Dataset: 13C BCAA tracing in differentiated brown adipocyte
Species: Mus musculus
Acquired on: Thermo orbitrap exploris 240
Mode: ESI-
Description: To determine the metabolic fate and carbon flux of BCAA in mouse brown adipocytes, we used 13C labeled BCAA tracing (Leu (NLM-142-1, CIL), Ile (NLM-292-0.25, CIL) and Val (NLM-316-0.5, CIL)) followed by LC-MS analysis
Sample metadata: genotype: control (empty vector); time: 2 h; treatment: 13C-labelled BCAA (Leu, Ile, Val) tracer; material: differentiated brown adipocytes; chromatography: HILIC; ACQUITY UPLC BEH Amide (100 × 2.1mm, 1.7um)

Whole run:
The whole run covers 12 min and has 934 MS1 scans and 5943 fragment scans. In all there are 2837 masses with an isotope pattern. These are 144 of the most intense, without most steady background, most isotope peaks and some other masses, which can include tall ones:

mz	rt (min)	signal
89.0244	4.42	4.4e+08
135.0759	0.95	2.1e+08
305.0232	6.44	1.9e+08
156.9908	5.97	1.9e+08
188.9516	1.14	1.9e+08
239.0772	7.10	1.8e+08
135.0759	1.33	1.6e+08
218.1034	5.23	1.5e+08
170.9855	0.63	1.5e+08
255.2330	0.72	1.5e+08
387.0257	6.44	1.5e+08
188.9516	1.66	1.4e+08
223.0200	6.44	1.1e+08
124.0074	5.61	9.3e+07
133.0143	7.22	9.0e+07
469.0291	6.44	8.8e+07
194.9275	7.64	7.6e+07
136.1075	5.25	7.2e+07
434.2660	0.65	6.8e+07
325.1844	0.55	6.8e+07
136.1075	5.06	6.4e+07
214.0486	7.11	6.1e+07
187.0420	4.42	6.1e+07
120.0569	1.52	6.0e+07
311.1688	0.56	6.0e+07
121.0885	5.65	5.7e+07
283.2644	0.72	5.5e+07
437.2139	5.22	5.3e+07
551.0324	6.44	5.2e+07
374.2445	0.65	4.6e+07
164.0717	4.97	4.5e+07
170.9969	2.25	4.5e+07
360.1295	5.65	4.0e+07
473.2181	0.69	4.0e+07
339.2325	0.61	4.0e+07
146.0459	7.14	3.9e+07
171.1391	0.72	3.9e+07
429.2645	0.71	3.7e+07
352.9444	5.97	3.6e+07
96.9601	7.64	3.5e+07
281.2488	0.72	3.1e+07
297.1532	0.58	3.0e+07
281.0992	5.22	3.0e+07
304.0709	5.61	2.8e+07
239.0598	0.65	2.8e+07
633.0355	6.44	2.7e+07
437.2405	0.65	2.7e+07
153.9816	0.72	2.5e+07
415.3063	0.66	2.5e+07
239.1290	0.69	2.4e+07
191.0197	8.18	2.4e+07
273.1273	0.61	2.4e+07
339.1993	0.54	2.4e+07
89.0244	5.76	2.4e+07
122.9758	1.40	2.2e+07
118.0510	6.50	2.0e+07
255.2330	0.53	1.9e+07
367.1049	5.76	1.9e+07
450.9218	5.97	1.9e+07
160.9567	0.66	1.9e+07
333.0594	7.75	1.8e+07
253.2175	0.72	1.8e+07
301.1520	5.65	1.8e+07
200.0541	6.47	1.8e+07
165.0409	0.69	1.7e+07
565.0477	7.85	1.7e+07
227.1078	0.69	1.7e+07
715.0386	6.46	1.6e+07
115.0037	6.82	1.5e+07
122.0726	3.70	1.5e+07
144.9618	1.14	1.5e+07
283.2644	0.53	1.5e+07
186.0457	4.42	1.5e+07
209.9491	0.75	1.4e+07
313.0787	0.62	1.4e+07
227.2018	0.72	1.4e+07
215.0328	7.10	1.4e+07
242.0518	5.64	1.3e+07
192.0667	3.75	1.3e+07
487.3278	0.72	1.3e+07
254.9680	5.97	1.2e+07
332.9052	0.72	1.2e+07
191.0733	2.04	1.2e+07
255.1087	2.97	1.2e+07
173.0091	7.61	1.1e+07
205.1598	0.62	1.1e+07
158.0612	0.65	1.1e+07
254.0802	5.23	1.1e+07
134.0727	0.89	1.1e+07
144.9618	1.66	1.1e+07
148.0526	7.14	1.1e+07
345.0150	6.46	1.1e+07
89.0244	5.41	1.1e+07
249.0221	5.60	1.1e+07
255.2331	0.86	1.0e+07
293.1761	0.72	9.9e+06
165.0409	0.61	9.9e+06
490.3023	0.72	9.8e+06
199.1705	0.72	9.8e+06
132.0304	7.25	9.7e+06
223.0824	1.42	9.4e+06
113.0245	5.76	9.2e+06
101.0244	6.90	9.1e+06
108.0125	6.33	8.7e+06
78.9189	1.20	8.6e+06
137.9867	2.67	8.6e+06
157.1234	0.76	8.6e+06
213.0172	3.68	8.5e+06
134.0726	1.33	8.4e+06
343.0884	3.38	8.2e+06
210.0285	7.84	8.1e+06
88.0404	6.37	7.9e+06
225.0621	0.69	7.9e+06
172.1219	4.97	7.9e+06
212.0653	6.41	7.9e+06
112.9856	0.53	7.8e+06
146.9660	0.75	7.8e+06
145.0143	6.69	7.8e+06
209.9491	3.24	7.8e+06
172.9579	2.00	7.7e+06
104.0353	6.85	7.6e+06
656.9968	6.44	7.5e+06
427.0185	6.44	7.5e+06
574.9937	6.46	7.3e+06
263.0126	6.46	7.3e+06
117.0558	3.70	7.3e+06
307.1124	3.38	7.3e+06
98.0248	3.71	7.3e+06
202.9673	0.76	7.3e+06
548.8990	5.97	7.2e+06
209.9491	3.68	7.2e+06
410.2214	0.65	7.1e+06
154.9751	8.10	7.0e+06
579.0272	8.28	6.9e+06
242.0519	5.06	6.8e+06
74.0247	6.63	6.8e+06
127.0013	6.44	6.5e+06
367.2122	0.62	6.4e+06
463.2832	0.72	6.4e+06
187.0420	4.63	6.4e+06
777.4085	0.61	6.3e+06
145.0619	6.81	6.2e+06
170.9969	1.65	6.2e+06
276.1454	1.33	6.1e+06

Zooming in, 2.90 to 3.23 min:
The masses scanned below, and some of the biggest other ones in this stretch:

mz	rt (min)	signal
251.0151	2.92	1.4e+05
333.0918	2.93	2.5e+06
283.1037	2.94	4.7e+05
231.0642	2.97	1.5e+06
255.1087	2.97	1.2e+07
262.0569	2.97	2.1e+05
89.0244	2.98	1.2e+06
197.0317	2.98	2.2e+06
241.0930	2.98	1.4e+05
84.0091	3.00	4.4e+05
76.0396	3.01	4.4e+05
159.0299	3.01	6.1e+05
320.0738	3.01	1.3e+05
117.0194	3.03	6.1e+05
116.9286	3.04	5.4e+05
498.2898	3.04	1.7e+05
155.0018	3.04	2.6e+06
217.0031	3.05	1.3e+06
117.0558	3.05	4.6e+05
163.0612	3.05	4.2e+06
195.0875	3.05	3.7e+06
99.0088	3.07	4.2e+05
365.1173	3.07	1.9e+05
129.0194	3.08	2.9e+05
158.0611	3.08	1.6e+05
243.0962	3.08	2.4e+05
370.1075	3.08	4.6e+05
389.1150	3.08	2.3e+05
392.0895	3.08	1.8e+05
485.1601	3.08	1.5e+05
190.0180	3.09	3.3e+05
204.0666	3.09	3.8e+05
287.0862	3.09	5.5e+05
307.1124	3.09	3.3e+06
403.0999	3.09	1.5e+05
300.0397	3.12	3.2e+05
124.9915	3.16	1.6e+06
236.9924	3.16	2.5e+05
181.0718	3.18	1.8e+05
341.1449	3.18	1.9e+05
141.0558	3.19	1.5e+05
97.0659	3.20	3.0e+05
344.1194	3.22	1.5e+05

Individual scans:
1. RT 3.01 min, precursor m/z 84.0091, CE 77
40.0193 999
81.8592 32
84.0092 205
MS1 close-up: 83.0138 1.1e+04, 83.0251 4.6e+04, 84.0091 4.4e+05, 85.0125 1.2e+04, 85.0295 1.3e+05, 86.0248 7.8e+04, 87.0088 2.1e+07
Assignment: Ion formula C3H2NO2-; adduct and structure open. A better scan would help confirm this.
Candidates for C3H3NO2 [M-H]-, with the chance of each:
- Cyanoacetic acid, N#CCC(=O)O 37%
- not listed 63%
Peak formulas, by exact mass:
- m/z 40.0193 C2H2N- (CO2 lost)
- m/z 84.0092 C3H2NO2- (precursor)

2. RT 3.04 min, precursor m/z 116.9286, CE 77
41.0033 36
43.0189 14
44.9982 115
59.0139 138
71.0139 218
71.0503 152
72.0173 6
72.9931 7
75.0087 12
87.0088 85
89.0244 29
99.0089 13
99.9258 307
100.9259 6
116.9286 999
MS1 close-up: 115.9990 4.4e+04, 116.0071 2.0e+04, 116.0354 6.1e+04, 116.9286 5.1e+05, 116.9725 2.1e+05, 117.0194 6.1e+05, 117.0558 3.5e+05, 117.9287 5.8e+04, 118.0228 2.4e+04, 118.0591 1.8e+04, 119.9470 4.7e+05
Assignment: Unassigned. The spectrum may be mixed.

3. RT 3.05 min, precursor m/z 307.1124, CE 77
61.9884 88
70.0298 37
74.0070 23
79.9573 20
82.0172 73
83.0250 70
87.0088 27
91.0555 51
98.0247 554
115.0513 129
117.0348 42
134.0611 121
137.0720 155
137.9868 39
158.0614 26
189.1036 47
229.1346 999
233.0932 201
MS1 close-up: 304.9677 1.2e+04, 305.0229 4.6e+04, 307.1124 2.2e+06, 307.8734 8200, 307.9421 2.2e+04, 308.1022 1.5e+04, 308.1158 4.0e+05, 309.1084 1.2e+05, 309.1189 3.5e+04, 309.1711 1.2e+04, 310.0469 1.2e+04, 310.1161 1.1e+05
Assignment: [M-H]- of C15H20N2O3S, probably benzylpenilloic acid, CC1(C)SC(CNC(=O)Cc2ccccc2)NC1C(=O)O. Class: Carboxylic acids and derivatives.
Candidates for C15H20N2O3S [M-H]-, with the chance of each:
- benzylpenilloic acid, CC1(C)SC(CNC(=O)Cc2ccccc2)NC1C(=O)O 78%
- not listed 22%
Peak formulas, by exact mass:
- m/z 83.0250 C3H3N2O-
- m/z 91.0555 C7H7-
- m/z 98.0247 C4H4NO2-
- m/z 115.0513 C4H7N2O2-
- m/z 117.0348 C8H5O-
- m/z 134.0611 C8H8NO-
- m/z 137.0720 C7H9N2O-
- m/z 189.1036 C11H13N2O-
- m/z 229.1346 C14H17N2O- (CH2O2S lost)
- m/z 233.0932 C12H13N2O3- (C3H6S lost)

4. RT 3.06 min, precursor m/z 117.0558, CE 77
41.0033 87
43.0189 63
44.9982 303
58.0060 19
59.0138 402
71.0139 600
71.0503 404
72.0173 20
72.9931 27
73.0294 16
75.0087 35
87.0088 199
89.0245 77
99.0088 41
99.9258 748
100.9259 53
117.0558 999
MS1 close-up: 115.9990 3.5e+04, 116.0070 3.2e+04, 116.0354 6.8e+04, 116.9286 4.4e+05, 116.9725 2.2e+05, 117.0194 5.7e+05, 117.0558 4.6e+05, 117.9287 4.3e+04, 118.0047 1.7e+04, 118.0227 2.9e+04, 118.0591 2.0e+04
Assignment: Ion formula C5H9O3-; adduct and structure open. Class: Fatty Acyls. The spectrum may be mixed.
Peak formulas, by exact mass:
- m/z 41.0033 C2HO- (C3H8O2 lost)
- m/z 43.0189 C2H3O- (C3H6O2 lost)
- m/z 44.9982 CHO2- (C4H8O lost)
- m/z 59.0138 C2H3O2- (C3H6O lost)
- m/z 71.0139 C3H3O2- (C2H6O lost)
- m/z 71.0503 C4H7O- (CH2O2 lost)
- m/z 75.0087 C2H3O3- (C3H6 lost)
- m/z 87.0088 C3H3O3- (C2H6 lost)
- m/z 89.0245 C3H5O3- (C2H4 lost)
- m/z 117.0558 C5H9O3- (precursor)

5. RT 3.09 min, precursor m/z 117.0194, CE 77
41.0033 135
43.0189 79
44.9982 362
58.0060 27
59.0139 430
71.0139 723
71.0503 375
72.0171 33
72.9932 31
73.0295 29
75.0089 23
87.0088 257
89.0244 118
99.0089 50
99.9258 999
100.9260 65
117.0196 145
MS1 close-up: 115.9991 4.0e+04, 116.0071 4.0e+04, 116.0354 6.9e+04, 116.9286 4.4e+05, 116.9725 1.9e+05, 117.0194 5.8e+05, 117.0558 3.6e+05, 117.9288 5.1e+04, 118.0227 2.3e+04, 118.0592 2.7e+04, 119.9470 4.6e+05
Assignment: Ion formula C4H5O4-; adduct and structure open. The spectrum may be mixed.
Peak formulas, by exact mass:
- m/z 41.0033 C2HO- (C2H4O3 lost)
- m/z 43.0189 C2H3O- (C2H2O3 lost)
- m/z 44.9982 CHO2- (C3H4O2 lost)
- m/z 59.0139 C2H3O2- (C2H2O2 lost)
- m/z 71.0139 C3H3O2- (CH2O2 lost)
- m/z 87.0088 C3H3O3- (CH2O lost)
- m/z 89.0244 C3H5O3- (CO lost)
- m/z 99.0089 C4H3O3- (H2O lost)
- m/z 117.0196 C4H5O4- (precursor)

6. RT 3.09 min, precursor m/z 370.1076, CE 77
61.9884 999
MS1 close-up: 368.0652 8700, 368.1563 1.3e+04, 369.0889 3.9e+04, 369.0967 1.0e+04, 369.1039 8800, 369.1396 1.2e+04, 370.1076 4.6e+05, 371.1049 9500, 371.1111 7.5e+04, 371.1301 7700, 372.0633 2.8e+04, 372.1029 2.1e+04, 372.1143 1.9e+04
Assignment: Elutes with scan 3, and together they fit one molecule, C15H20N2O3S, as [M-H]- there and [M+NO3]- here. The ion is then C15H20N3O6S-.

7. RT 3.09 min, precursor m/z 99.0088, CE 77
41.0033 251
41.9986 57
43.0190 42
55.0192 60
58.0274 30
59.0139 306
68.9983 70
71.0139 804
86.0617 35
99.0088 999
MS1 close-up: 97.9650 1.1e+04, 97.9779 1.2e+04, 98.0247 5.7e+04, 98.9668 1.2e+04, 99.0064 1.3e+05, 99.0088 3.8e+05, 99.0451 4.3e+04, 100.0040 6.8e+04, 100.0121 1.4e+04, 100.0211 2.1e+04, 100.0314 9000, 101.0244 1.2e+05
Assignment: Ion formula C4H3O3-; adduct and structure open.
Peak formulas, by exact mass:
- m/z 41.0033 C2HO- (C2H2O2 lost)
- m/z 43.0190 C2H3O- (C2O2 lost)
- m/z 55.0192 C3H3O- (CO2 lost)
- m/z 68.9983 C3HO2- (CH2O lost)
- m/z 71.0139 C3H3O2- (CO lost)
- m/z 99.0088 C4H3O3- (precursor)

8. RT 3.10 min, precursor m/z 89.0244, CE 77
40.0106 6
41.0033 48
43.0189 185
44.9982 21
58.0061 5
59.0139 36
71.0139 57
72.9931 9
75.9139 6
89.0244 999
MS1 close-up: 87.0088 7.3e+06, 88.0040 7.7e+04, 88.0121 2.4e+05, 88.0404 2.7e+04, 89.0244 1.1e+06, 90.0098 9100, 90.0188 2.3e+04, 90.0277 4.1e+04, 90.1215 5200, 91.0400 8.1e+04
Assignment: Ion formula C3H5O3-; adduct and structure open. May be an in-source fragment.
Peak formulas, by exact mass:
- m/z 41.0033 C2HO- (CH4O2 lost)
- m/z 43.0189 C2H3O- (CH2O2 lost)
- m/z 44.9982 CHO2- (C2H4O lost)
- m/z 59.0139 C2H3O2- (CH2O lost)
- m/z 71.0139 C3H3O2- (H2O lost)
- m/z 72.9931 C2HO3- (CH4 lost)
- m/z 89.0244 C3H5O3- (precursor)

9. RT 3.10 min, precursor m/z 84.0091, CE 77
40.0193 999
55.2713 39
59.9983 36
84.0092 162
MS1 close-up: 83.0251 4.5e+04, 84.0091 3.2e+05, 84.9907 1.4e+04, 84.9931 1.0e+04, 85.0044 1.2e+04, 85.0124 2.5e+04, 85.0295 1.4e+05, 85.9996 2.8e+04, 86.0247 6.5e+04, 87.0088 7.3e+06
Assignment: Ion formula C3H2NO2-; adduct and structure open. A better scan would help confirm this.
Candidates for C3H3NO2 [M-H]-, with the chance of each:
- Cyanoacetic acid, N#CCC(=O)O 15%
- not listed 85%
Peak formulas, by exact mass:
- m/z 40.0193 C2H2N- (CO2 lost)
- m/z 84.0092 C3H2NO2- (precursor)

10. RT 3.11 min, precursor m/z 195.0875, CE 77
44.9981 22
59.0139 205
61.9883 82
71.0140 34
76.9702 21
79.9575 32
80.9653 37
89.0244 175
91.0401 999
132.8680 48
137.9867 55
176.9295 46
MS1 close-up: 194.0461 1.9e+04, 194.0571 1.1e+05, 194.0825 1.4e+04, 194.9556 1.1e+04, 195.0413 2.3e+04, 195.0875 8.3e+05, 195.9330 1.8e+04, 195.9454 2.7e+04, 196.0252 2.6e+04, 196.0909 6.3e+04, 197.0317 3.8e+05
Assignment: Ion formula C7H15O6-; adduct and structure open.
Candidates for C7H16O6 [M-H]-, with the chance of each:
- 3-(2,3-dihydroxypropoxymethoxy)propane-1,2-diol, OCC(O)COCOCC(O)CO 20%
- 2-(1,3-dihydroxypropan-2-yloxymethoxy)propane-1,3-diol, OCC(CO)OCOC(CO)CO 5%
- not listed 75%
Peak formulas, by exact mass:
- m/z 59.0139 C2H3O2-
- m/z 89.0244 C3H5O3-
- m/z 91.0401 C3H7O3-

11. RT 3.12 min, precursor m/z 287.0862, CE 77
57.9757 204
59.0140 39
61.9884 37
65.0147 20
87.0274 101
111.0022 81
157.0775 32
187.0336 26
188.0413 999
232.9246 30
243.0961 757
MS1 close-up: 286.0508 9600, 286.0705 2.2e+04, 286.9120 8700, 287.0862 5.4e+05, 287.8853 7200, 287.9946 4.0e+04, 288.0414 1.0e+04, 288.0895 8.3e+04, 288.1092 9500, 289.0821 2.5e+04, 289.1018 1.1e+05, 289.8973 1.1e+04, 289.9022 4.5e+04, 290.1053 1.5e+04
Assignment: Likely formula C15H16N2O2S ([M-H]-, ion C15H15N2O2S-).
Peak formulas, by exact mass:
- m/z 57.9757 CNS-
- m/z 87.0274 C4H7S-
- m/z 111.0022 C4H3N2S-
- m/z 188.0413 C10H8N2S-•
- m/z 243.0961 C14H15N2S- (CO2 lost)

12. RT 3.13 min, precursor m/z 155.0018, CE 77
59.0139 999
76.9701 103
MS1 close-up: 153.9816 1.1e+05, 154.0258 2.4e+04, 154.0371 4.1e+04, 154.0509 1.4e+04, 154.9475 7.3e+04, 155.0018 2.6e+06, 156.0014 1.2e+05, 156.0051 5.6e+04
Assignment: Formula C3H8O5S ([M-H]-), rings plus double bonds: 0. No structure assigned.
Peak formulas, by exact mass:
- m/z 59.0139 C2H3O2- (CH4O3S lost)
- m/z 76.9701 CHO2S- (C2H6O3 lost)

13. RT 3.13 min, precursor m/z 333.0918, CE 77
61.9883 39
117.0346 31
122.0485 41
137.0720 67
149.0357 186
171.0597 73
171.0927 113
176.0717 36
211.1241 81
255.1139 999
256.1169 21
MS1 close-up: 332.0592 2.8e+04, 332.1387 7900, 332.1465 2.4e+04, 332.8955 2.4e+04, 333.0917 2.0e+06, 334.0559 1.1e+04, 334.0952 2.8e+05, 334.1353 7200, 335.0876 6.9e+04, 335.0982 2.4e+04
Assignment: Ion formula C16H17N2O4S-; adduct and structure open.
Peak formulas, by exact mass:
- m/z 137.0720 C7H9N2O-
- m/z 149.0357 C7H5N2O2-
- m/z 171.0597 C7H11N2OS-
- m/z 171.0927 C11H11N2-
- m/z 211.1241 C14H15N2-
- m/z 255.1139 C15H15N2O2- (CH2O2S lost)

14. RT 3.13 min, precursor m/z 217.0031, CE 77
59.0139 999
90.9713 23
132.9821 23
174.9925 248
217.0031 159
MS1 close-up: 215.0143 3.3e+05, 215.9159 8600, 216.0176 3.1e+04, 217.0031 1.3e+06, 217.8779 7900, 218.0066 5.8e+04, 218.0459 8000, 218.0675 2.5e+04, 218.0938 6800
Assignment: Candidate ion formulas, none certain: C4H11O6P2-, score 0.25. Precursor loses C2H2O to 174.9925. Fragments with one fitting formula: 59.0139 C2H3O2-.

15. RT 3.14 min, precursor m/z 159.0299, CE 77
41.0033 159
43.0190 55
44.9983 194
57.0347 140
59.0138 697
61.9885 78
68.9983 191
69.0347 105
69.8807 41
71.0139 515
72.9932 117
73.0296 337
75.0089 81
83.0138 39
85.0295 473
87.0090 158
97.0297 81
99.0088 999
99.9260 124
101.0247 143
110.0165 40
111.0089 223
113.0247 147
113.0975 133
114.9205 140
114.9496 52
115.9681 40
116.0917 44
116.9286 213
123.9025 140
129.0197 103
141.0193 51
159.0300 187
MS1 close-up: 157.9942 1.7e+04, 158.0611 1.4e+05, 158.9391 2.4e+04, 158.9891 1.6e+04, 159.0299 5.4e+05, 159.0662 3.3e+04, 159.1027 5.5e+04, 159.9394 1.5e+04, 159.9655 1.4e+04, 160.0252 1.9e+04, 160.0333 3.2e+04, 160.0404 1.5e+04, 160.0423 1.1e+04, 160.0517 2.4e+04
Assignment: Ion formula C6H7O5-; adduct and structure open.
Peak formulas, by exact mass:
- m/z 41.0033 C2HO-
- m/z 43.0190 C2H3O-
- m/z 44.9983 CHO2-
- m/z 57.0347 C3H5O-
- m/z 59.0138 C2H3O2-
- m/z 68.9983 C3HO2- (C3H6O3 lost)
- m/z 69.0347 C4H5O- (C2H2O4 lost)
- m/z 71.0139 C3H3O2- (C3H4O3 lost)
- m/z 72.9932 C2HO3- (C4H6O2 lost)
- m/z 73.0296 C3H5O2- (C3H2O3 lost)
- m/z 75.0089 C2H3O3- (C4H4O2 lost)
- m/z 85.0295 C4H5O2- (C2H2O3 lost)
- m/z 87.0090 C3H3O3- (C3H4O2 lost)
- m/z 97.0297 C5H5O2- (CH2O3 lost)
- m/z 99.0088 C4H3O3- (C2H4O2 lost)
- m/z 101.0247 C4H5O3- (C2H2O2 lost)
- m/z 111.0089 C5H3O3- (CH4O2 lost)
- m/z 113.0247 C5H5O3- (CH2O2 lost)
- m/z 129.0197 C5H5O4- (CH2O lost)
- m/z 141.0193 C6H5O4- (H2O lost)
- m/z 159.0300 C6H7O5- (precursor)

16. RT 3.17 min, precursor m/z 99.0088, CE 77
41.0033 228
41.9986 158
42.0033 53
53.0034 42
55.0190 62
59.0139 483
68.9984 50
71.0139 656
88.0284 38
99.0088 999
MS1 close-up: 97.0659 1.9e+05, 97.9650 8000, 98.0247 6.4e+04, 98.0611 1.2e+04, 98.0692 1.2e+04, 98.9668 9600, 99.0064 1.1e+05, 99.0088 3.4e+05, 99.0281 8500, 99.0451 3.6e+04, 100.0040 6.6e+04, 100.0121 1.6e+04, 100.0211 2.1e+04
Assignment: Elutes with scan 15, whose fragments include this mass, so it may be a piece formed before the scan. Without that clue: Ion formula C4H3O3-; adduct and structure open.
Peak formulas, by exact mass:
- m/z 41.0033 C2HO- (C2H2O2 lost)
- m/z 53.0034 C3HO- (CH2O2 lost)
- m/z 55.0190 C3H3O- (CO2 lost)
- m/z 68.9984 C3HO2- (CH2O lost)
- m/z 71.0139 C3H3O2- (CO lost)
- m/z 99.0088 C4H3O3- (precursor)

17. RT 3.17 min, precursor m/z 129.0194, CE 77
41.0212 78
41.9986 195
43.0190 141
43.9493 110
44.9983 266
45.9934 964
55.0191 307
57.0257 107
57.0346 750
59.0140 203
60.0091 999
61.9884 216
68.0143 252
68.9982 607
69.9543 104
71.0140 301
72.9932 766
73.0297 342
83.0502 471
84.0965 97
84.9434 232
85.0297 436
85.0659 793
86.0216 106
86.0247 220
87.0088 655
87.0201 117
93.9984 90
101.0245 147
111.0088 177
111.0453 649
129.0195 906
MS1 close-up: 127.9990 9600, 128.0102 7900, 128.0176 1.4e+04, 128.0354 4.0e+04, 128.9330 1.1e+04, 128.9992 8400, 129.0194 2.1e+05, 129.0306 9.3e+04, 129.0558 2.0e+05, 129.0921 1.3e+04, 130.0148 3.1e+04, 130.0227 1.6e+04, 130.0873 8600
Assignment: Ion formula C5H5O4-; adduct and structure open. The spectrum may be mixed.

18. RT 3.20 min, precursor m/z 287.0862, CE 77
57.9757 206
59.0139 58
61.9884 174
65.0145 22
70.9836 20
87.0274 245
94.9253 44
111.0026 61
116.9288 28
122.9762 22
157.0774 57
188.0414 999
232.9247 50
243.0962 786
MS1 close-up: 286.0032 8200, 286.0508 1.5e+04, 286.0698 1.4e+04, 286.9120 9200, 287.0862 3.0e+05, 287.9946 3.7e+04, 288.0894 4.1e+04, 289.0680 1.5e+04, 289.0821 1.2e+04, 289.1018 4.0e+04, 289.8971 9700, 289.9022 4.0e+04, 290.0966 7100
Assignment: Ion formula C15H15N2O2S-; adduct and structure open.
Peak formulas, by exact mass:
- m/z 57.9757 CNS-
- m/z 59.0139 C2H3O2-
- m/z 87.0274 C4H7S-
- m/z 111.0026 C4H3N2S-
- m/z 157.0774 C10H9N2-
- m/z 188.0414 C10H8N2S-•
- m/z 243.0962 C14H15N2S- (CO2 lost)

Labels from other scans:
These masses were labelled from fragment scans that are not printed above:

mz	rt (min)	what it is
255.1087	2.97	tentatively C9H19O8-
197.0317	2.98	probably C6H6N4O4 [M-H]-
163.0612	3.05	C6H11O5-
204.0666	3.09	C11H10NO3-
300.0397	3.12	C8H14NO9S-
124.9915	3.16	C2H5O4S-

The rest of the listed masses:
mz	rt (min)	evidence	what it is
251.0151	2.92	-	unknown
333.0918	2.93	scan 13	C16H17N2O4S-
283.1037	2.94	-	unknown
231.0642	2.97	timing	probably [M+Cl]- of the molecule that gives 255.1087 (tentatively C7H16O6)
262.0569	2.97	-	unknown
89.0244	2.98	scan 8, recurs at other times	C3H5O3- (perhaps background, or a peak's tail)
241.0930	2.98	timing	probably [M+HCOO]- of the molecule that gives 255.1087 (tentatively C7H16O6)
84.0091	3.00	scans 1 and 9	probably C3H2NO2-
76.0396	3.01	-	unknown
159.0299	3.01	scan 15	C6H7O5-
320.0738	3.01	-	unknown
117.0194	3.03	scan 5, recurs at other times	C4H5O4- (the spectrum may be mixed) (perhaps background, or a peak's tail)
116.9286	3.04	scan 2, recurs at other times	unknown (perhaps background, or a peak's tail)
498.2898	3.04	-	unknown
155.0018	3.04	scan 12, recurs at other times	probably C3H8O5S [M-H]- (perhaps background, or a peak's tail)
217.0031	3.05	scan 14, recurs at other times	unknown (perhaps background, or a peak's tail)
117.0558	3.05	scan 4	C5H9O3- (the spectrum may be mixed)
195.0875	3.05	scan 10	C7H15O6-
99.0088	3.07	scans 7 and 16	C4H3O3-
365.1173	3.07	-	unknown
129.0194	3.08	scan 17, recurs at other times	probably C5H5O4- (the spectrum may be mixed) (perhaps background, or a peak's tail)
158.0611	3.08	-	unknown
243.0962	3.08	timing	probably an in-source fragment of the molecule that gives 287.0862 (C15H16N2O2S)
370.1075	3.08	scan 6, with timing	probably [M+NO3]- of the molecule that gives 307.1124 (likely benzylpenilloic acid)
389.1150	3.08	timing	probably [M-H+CH3COONa]- of the molecule that gives 307.1124 (likely benzylpenilloic acid)
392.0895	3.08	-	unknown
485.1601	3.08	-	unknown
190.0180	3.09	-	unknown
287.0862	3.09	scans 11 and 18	probably C15H16N2O2S [M-H]-
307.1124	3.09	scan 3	likely benzylpenilloic acid, C15H20N2O3S [M-H]-
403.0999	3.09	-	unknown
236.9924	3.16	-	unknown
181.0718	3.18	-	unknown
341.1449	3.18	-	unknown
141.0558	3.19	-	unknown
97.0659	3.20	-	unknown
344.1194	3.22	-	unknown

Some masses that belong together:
- At 2.97 min, 3 masses probably come from one molecule, C7H16O6: 255.1087 [M+CH3COO]-, 241.0930 [M+HCOO]- and 231.0642 [M+Cl]-.
- At 3.09 min, 3 masses probably come from one molecule, likely benzylpenilloic acid (C15H20N2O3S): 307.1124 [M-H]-, 370.1075 [M+NO3]- and 389.1150 [M-H+CH3COONa]-.
- At 3.09 min, 2 masses probably come from one molecule, C15H16N2O2S: 287.0862 [M-H]- and 243.0962 fragment.